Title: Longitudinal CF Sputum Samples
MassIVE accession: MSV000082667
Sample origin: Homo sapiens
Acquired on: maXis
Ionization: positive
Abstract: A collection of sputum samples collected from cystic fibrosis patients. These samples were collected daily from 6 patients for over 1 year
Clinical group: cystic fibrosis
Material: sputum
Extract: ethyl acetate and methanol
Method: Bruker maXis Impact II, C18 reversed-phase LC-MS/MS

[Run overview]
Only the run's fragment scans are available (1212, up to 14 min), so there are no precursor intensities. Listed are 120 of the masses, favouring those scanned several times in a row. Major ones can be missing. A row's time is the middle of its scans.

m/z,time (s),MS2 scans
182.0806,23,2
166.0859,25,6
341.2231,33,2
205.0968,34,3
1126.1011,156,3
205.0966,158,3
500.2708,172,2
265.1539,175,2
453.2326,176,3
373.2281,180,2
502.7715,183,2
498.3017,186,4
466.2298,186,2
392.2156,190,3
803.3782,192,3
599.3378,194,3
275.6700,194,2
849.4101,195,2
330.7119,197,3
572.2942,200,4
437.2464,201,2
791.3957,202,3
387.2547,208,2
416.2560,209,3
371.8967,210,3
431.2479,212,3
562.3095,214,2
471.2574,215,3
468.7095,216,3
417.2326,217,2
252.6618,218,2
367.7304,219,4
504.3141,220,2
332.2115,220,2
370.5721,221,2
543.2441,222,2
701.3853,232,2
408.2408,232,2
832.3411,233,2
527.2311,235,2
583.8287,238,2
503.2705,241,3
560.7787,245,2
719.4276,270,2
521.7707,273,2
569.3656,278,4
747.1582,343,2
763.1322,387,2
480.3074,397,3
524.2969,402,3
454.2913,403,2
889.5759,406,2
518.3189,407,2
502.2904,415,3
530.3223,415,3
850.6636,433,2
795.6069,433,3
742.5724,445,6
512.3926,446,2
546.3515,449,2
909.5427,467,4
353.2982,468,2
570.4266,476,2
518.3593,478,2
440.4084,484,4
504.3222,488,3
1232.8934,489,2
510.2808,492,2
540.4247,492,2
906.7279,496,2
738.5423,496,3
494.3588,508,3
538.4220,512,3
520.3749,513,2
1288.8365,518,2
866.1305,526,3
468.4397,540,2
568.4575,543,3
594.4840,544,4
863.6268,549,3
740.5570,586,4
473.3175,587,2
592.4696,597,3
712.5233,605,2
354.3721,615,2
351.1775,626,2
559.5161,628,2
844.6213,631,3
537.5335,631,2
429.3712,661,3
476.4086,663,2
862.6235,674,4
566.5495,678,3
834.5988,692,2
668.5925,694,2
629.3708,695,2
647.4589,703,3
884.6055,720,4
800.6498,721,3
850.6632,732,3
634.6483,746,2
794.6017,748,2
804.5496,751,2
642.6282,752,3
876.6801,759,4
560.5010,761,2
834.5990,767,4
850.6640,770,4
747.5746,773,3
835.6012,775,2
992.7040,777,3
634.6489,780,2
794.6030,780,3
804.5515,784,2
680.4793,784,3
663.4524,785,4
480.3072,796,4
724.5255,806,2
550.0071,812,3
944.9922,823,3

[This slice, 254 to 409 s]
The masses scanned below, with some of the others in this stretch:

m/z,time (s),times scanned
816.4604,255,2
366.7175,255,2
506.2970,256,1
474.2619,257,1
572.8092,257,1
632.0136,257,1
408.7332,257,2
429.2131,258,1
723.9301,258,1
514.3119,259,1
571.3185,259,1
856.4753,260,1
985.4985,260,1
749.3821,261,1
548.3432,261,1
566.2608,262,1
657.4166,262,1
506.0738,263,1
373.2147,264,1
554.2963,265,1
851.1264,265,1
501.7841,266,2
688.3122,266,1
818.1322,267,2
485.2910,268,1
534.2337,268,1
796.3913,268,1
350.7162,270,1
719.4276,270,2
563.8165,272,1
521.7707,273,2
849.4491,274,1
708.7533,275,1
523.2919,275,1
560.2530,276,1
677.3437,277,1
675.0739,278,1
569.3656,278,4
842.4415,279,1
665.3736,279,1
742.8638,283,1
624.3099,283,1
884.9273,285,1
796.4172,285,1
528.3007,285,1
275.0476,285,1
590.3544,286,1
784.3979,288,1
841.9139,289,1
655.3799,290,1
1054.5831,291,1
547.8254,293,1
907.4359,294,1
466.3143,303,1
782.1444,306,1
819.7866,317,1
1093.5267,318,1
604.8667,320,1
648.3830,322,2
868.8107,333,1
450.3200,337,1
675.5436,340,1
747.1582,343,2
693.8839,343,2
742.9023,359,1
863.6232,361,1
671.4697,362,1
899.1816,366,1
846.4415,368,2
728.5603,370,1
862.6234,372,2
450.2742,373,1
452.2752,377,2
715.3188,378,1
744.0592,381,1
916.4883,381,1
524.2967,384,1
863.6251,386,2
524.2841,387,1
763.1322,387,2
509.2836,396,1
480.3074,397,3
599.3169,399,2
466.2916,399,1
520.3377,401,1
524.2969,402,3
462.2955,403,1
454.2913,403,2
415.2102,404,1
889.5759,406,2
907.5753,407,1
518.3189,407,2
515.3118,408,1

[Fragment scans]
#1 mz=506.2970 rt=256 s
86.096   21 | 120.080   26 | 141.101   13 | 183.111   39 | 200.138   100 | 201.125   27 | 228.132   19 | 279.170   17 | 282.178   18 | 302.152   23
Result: C25H40N5O6+; most likely C25H39N5O6 as [M+H]+. No structure assigned. Estimated probability 0.94.
Peaks: 302.152 = C18H22O4+• | 279.170 = C15H23N2O3+ | 201.125 = C12H15N3+• | 183.111 = C7H13N5O+• | 120.080 = C8H10N+ | 86.096 = C5H12N+

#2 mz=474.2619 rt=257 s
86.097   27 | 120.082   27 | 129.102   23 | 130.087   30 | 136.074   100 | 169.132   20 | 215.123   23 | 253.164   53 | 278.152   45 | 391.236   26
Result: By mass alone: 130.087 C6H12NO2+, 129.102 C6H13N2O+.

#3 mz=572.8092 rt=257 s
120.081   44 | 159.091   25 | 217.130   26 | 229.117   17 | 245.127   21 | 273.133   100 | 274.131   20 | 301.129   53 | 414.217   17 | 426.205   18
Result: Not annotated.

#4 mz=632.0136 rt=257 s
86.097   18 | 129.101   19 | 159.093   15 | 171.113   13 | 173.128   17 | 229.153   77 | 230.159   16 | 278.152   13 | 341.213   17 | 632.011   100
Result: By mass alone: 171.113 C8H15N2O2+, 86.097 C5H12N+. Possible markers: 86.097 (leucine or isoleucine immonium).

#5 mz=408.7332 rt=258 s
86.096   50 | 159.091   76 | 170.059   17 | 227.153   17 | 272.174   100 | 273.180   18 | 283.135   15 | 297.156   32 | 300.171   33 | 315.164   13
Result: By mass alone: 159.091 C10H11N2+, 86.096 C5H12N+. Possible markers: 159.091 (tryptophan immonium), 86.096 (leucine or isoleucine immonium).

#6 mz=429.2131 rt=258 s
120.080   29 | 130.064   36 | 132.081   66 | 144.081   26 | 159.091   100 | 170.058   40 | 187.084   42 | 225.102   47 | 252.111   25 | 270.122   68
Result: Best ion formula, uncertain: C22H29N4O5+. A better scan would help confirm this. Estimated probability 0.78.
Peaks: 270.122 = C12H18N2O5+• | 225.102 = C14H13N2O+ | 170.058 = C9H6N4+• | 159.091 = C10H11N2+ | 144.081 = C10H10N+ | 132.081 = C9H10N+ | 130.064 = C9H8N+ | 120.080 = C8H10N+

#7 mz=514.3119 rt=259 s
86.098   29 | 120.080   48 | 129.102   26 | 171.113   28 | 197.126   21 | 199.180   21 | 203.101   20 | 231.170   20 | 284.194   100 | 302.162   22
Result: By mass alone: 171.113 C8H15N2O2+, 129.102 C6H13N2O+, 120.080 C8H10N+. Possible markers: 120.080 (phenylalanine immonium).

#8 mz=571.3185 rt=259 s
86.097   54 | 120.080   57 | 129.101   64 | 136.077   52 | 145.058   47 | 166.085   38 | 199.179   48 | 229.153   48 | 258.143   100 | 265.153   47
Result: By mass alone: 120.080 C8H10N+, 86.097 C5H12N+. Possible markers: 120.080 (phenylalanine immonium), 86.097 (leucine or isoleucine immonium).

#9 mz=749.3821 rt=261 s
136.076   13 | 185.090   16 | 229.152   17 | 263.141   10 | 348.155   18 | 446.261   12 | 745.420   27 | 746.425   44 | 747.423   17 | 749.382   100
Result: By mass alone: 136.076 C8H10NO+. Possible markers: 136.076 (tyrosine immonium).

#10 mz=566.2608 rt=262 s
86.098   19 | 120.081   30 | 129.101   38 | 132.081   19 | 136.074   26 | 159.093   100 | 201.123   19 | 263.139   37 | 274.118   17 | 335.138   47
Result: Best ion formula, uncertain: C29H36N5O7+. A better scan would help confirm this. Estimated probability 0.77.
Peaks: 335.138 = C20H19N2O3+ | 274.118 = C14H16N3O3+ | 263.139 = C14H19N2O3+ | 201.123 = C9H17N2O3+ | 136.074 = C6H8N4+• | 132.081 = C9H10N+ | 129.101 = C6H13N2O+ | 120.081 = C8H10N+
Possible structures for C29H35N5O7 [M+H]+ (probability): CC(C)C(NC(=O)C(Cc1c[nH]c2ccccc12)NC(=O)C(N)Cc1ccccc1)C(=O)NC(CC(=O)O)C(=O)O: 0.10 | none of these: 0.90

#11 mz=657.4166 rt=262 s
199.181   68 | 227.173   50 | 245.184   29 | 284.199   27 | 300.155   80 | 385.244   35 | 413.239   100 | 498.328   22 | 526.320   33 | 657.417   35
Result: C31H57N6O9+; most likely C31H56N6O9 as [M+H]+. No structure assigned. Estimated probability 0.90.
Peaks: 657.417 = C31H57N6O9+ (precursor) | 498.328 = C24H44N5O6+ | 413.239 = C19H33N4O6+ | 300.155 = C13H22N3O5+ | 199.181 = C11H23N2O+

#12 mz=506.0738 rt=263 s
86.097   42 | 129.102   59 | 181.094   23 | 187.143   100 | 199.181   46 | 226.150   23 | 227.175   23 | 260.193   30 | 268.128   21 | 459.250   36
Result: By mass alone: 129.102 C6H13N2O+, 86.097 C5H12N+. Possible markers: 86.097 (leucine or isoleucine immonium).

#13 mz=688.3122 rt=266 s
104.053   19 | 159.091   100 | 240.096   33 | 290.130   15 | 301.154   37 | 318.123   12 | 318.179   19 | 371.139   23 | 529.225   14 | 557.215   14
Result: By mass alone: 159.091 C10H11N2+. Possible markers: 159.091 (tryptophan immonium).

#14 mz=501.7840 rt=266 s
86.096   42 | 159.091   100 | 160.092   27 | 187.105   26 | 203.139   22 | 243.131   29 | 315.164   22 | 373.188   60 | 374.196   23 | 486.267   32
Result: By mass alone: 159.091 C10H11N2+, 86.096 C5H12N+. Possible markers: 159.091 (tryptophan immonium), 86.096 (leucine or isoleucine immonium).

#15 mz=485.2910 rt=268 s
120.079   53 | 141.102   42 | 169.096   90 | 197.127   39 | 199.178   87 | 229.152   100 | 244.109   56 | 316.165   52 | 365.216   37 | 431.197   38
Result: By mass alone: 141.102 C7H13N2O+.

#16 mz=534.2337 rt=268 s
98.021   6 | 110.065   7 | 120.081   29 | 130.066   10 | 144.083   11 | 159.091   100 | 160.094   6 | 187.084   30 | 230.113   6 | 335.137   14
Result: C28H32N5O6+; most likely C28H31N5O6 as [M+H]+. No structure assigned. Estimated probability 0.74.
Peaks: 230.113 = C9H16N3O4+ | 159.091 = C10H11N2+ | 130.066 = C9H8N+ | 120.081 = C8H10N+

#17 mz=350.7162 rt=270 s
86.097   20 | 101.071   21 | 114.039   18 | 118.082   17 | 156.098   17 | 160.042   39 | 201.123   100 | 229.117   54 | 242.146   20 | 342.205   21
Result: By mass alone: 101.071 C4H9N2O+.

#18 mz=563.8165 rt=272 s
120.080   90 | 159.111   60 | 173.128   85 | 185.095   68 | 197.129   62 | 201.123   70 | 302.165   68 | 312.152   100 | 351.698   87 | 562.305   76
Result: By mass alone: 120.080 C8H10N+. Possible markers: 120.080 (phenylalanine immonium).

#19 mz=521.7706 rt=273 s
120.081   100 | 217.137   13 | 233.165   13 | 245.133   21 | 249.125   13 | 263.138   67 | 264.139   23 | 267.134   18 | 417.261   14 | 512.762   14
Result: By mass alone: 120.081 C8H10N+. Possible markers: 120.081 (phenylalanine immonium).

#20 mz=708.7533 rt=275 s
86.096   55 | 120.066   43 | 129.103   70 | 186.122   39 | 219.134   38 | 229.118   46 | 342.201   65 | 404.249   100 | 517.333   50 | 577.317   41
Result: By mass alone: 129.103 C6H13N2O+, 120.066 C4H10NO3+.

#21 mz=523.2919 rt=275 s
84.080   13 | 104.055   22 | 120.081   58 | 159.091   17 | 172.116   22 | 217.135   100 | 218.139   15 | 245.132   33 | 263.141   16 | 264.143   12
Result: Best ion formula, uncertain: C26H43N4O5S+. A better scan would help confirm this.

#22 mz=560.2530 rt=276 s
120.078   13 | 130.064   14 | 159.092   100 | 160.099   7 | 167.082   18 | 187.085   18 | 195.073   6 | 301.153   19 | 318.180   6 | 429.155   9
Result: C27H38N5O6S+; most likely C27H37N5O6S as [M+H]+. No structure assigned. A better scan would help confirm this. Estimated probability 0.74.
Peaks: 318.180 = C17H24N3O3+ | 195.073 = C4H11N4O5+ | 187.085 = C9H9N5+• | 167.082 = C8H11N2O2+ | 159.092 = C10H11N2+ | 130.064 = C9H8N+

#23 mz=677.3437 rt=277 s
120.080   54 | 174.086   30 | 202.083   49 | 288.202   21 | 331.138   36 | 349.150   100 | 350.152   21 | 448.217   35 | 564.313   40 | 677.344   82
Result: By mass alone: 174.086 C6H12N3O3+, 120.080 C8H10N+. Possible markers: 120.080 (phenylalanine immonium).

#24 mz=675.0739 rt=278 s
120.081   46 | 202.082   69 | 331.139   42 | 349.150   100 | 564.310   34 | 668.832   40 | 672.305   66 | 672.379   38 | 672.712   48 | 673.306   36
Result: By mass alone: 120.081 C8H10N+. Possible markers: 120.081 (phenylalanine immonium).

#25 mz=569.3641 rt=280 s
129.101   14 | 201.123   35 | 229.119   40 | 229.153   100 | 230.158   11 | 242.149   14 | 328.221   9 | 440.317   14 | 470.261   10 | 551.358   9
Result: Best ion formula, uncertain: C27H49N6O7+. A better scan would help confirm this. Estimated probability 0.78.
Peaks: 470.261 = C21H36N5O7+ loss of C6H13N | 242.149 = C11H20N3O3+ | 201.123 = C9H17N2O3+

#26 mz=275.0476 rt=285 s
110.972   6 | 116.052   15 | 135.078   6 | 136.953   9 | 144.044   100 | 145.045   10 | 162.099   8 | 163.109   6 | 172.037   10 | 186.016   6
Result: C13H11N2O3S+; most likely C13H10N2O3S as [M+H]+. No structure assigned. Estimated probability 0.79.
Peaks: 144.044 = C9H6NO+
Possible structures for C13H10N2O3S [M+H]+ (probability): Indolokine A4, O=C(C1=NC(C(=O)O)CS1)c1c[nH]c2ccccc12: 0.20 | none of these: 0.80

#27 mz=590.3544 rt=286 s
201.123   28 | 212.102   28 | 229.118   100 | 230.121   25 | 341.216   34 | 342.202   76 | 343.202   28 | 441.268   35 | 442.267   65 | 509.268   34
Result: Unassigned.

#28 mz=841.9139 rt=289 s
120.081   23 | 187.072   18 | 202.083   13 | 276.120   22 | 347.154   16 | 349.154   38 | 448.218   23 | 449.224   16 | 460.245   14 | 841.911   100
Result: By mass alone: 120.081 C8H10N+. Possible markers: 120.081 (phenylalanine immonium).

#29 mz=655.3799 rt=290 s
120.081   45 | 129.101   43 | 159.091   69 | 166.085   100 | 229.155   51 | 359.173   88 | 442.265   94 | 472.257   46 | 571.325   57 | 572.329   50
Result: By mass alone: 159.091 C10H11N2+, 120.081 C8H10N+. Possible markers: 159.091 (tryptophan immonium), 120.081 (phenylalanine immonium).

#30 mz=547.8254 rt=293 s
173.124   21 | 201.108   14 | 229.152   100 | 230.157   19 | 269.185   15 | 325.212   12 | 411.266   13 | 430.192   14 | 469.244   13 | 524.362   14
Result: No annotation.

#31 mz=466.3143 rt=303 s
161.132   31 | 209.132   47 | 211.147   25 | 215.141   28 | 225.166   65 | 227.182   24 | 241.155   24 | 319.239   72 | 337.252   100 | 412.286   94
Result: C26H44NO6+; most likely C26H40O6 as [M+NH4]+. No structure assigned.

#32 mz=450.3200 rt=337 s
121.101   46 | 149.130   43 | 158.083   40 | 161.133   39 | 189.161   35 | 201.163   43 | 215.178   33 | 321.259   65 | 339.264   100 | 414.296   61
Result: Composition C26H44NO5+; not identified further. A better scan would help confirm this.

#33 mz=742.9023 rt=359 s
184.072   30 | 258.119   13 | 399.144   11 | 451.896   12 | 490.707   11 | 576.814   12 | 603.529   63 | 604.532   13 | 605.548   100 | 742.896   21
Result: Unassigned.

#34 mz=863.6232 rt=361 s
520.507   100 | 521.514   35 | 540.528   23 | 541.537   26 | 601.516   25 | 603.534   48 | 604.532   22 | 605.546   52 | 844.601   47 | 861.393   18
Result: Best ion formula, uncertain: C46H88NO13+. What was isolated is the M+1 isotope of that ion.

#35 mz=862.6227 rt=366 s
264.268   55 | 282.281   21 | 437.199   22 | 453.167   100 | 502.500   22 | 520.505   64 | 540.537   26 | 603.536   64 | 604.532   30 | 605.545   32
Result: Best ion formula, uncertain: C46H88NO13+.

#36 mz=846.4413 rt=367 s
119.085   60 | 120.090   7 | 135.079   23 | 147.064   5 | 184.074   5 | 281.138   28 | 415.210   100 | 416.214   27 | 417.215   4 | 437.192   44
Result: Tentatively Austinoneol, C=C1C2(C)CC3=C(C)C4(C=CC(=O)OC4(C)C)CCC3(C)C1(C(=O)OC)C(=O)C2O or a related isomer (C24H30O6, [2M+NH4]+). This ion alone may not settle the call. Estimated probability 0.51.
Peaks: 415.210 = C24H31O6+ | 281.138 = C15H21O5+ | 147.064 = C6H11O4+ | 135.079 = C9H11O+ | 119.085 = C9H11+

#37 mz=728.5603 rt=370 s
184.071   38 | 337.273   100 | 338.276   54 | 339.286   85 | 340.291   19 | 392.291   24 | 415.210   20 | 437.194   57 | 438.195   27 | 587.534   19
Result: Composition C41H79NO7P+; not identified further. A better scan would help confirm this.

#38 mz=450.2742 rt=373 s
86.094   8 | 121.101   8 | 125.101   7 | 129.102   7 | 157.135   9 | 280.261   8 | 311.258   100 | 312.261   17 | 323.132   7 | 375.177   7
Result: By mass alone: 129.102 C6H13N2O+, 121.101 C9H13+.

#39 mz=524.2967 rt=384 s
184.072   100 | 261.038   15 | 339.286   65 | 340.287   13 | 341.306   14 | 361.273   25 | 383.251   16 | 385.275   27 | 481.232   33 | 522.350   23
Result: Best ion formula, uncertain: C24H47NO9P+. A better scan would help confirm this.

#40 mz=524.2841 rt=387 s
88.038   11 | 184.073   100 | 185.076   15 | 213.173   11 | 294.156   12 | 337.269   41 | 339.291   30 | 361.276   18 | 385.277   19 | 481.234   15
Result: Unassigned.

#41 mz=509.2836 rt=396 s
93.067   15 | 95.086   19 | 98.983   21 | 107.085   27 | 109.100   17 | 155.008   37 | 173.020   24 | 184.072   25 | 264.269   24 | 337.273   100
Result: By mass alone: 107.085 C8H11+, 95.086 C7H11+.

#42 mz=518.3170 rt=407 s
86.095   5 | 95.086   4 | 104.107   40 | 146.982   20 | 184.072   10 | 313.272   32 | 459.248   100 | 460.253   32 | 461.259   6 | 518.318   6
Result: Best ion formula, uncertain: C22H48NO12+. The call may need more than this one scan.

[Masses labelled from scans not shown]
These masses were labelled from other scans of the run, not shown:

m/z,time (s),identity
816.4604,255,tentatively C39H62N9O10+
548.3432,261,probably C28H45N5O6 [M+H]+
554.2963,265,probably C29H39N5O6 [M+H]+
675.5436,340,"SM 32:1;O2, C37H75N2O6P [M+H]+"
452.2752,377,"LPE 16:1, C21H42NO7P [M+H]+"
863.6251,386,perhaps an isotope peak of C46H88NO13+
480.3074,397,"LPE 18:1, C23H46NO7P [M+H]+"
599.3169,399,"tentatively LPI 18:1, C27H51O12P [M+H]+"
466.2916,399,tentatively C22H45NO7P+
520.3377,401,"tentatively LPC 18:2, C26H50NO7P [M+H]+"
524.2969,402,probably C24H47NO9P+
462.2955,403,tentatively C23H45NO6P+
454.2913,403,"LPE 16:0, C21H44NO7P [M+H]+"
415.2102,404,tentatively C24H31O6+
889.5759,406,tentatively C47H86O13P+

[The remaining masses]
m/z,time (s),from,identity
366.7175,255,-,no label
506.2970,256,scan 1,probably C25H39N5O6 [M+H]+
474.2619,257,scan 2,no label
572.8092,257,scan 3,no label
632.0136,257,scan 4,no label
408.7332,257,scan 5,no label
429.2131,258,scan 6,tentatively C22H29N4O5+
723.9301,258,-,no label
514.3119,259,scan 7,no label
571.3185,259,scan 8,no label
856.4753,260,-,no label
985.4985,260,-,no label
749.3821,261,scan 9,no label
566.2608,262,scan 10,tentatively C29H36N5O7+
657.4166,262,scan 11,probably C31H56N6O9 [M+H]+
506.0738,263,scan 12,no label
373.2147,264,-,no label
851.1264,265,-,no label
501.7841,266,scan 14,no label
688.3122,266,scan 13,no label
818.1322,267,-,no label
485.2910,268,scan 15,no label
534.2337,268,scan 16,probably C28H31N5O6 [M+H]+
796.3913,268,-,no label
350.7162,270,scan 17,no label
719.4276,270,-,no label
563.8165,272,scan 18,no label
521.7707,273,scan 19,no label
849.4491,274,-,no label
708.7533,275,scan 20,no label
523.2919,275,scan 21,tentatively C26H43N4O5S+
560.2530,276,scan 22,probably C27H37N5O6S [M+H]+
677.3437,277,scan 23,no label
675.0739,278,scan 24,no label
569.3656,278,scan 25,tentatively C27H49N6O7+
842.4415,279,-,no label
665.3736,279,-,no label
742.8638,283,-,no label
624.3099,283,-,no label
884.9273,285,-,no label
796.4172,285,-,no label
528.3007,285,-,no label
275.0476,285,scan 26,probably C13H10N2O3S [M+H]+
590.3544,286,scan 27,no label
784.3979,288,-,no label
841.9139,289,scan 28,no label
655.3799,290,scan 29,no label
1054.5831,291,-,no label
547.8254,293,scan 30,no label
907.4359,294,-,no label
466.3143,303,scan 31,probably C26H40O6 [M+NH4]+
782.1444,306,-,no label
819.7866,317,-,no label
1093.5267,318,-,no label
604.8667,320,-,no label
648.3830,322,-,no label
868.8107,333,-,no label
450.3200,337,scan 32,probably C26H44NO5+
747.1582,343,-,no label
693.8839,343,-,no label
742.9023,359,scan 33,no label
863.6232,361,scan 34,perhaps an isotope peak of C46H88NO13+
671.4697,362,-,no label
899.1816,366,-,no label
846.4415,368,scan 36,"tentatively Austinoneol or an isomer, C24H30O6 [2M+NH4]+"
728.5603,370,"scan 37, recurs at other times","probably C41H79NO7P+ (perhaps background, or a peak's tail)"
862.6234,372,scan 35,tentatively C46H88NO13+
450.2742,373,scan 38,no label
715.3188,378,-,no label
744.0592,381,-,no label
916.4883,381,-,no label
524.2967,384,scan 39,tentatively C24H47NO9P+
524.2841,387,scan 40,no label
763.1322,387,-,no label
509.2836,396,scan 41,no label
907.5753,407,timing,probably [2M+H]+ of the molecule that gives 454.2913 (LPE 16:0)
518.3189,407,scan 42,tentatively C22H48NO12+
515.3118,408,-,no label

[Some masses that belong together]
- At 403 s, 2 masses probably come from one molecule, LPE 16:0 (C21H44NO7P): 454.2913 [M+H]+ and 907.5753 [2M+H]+.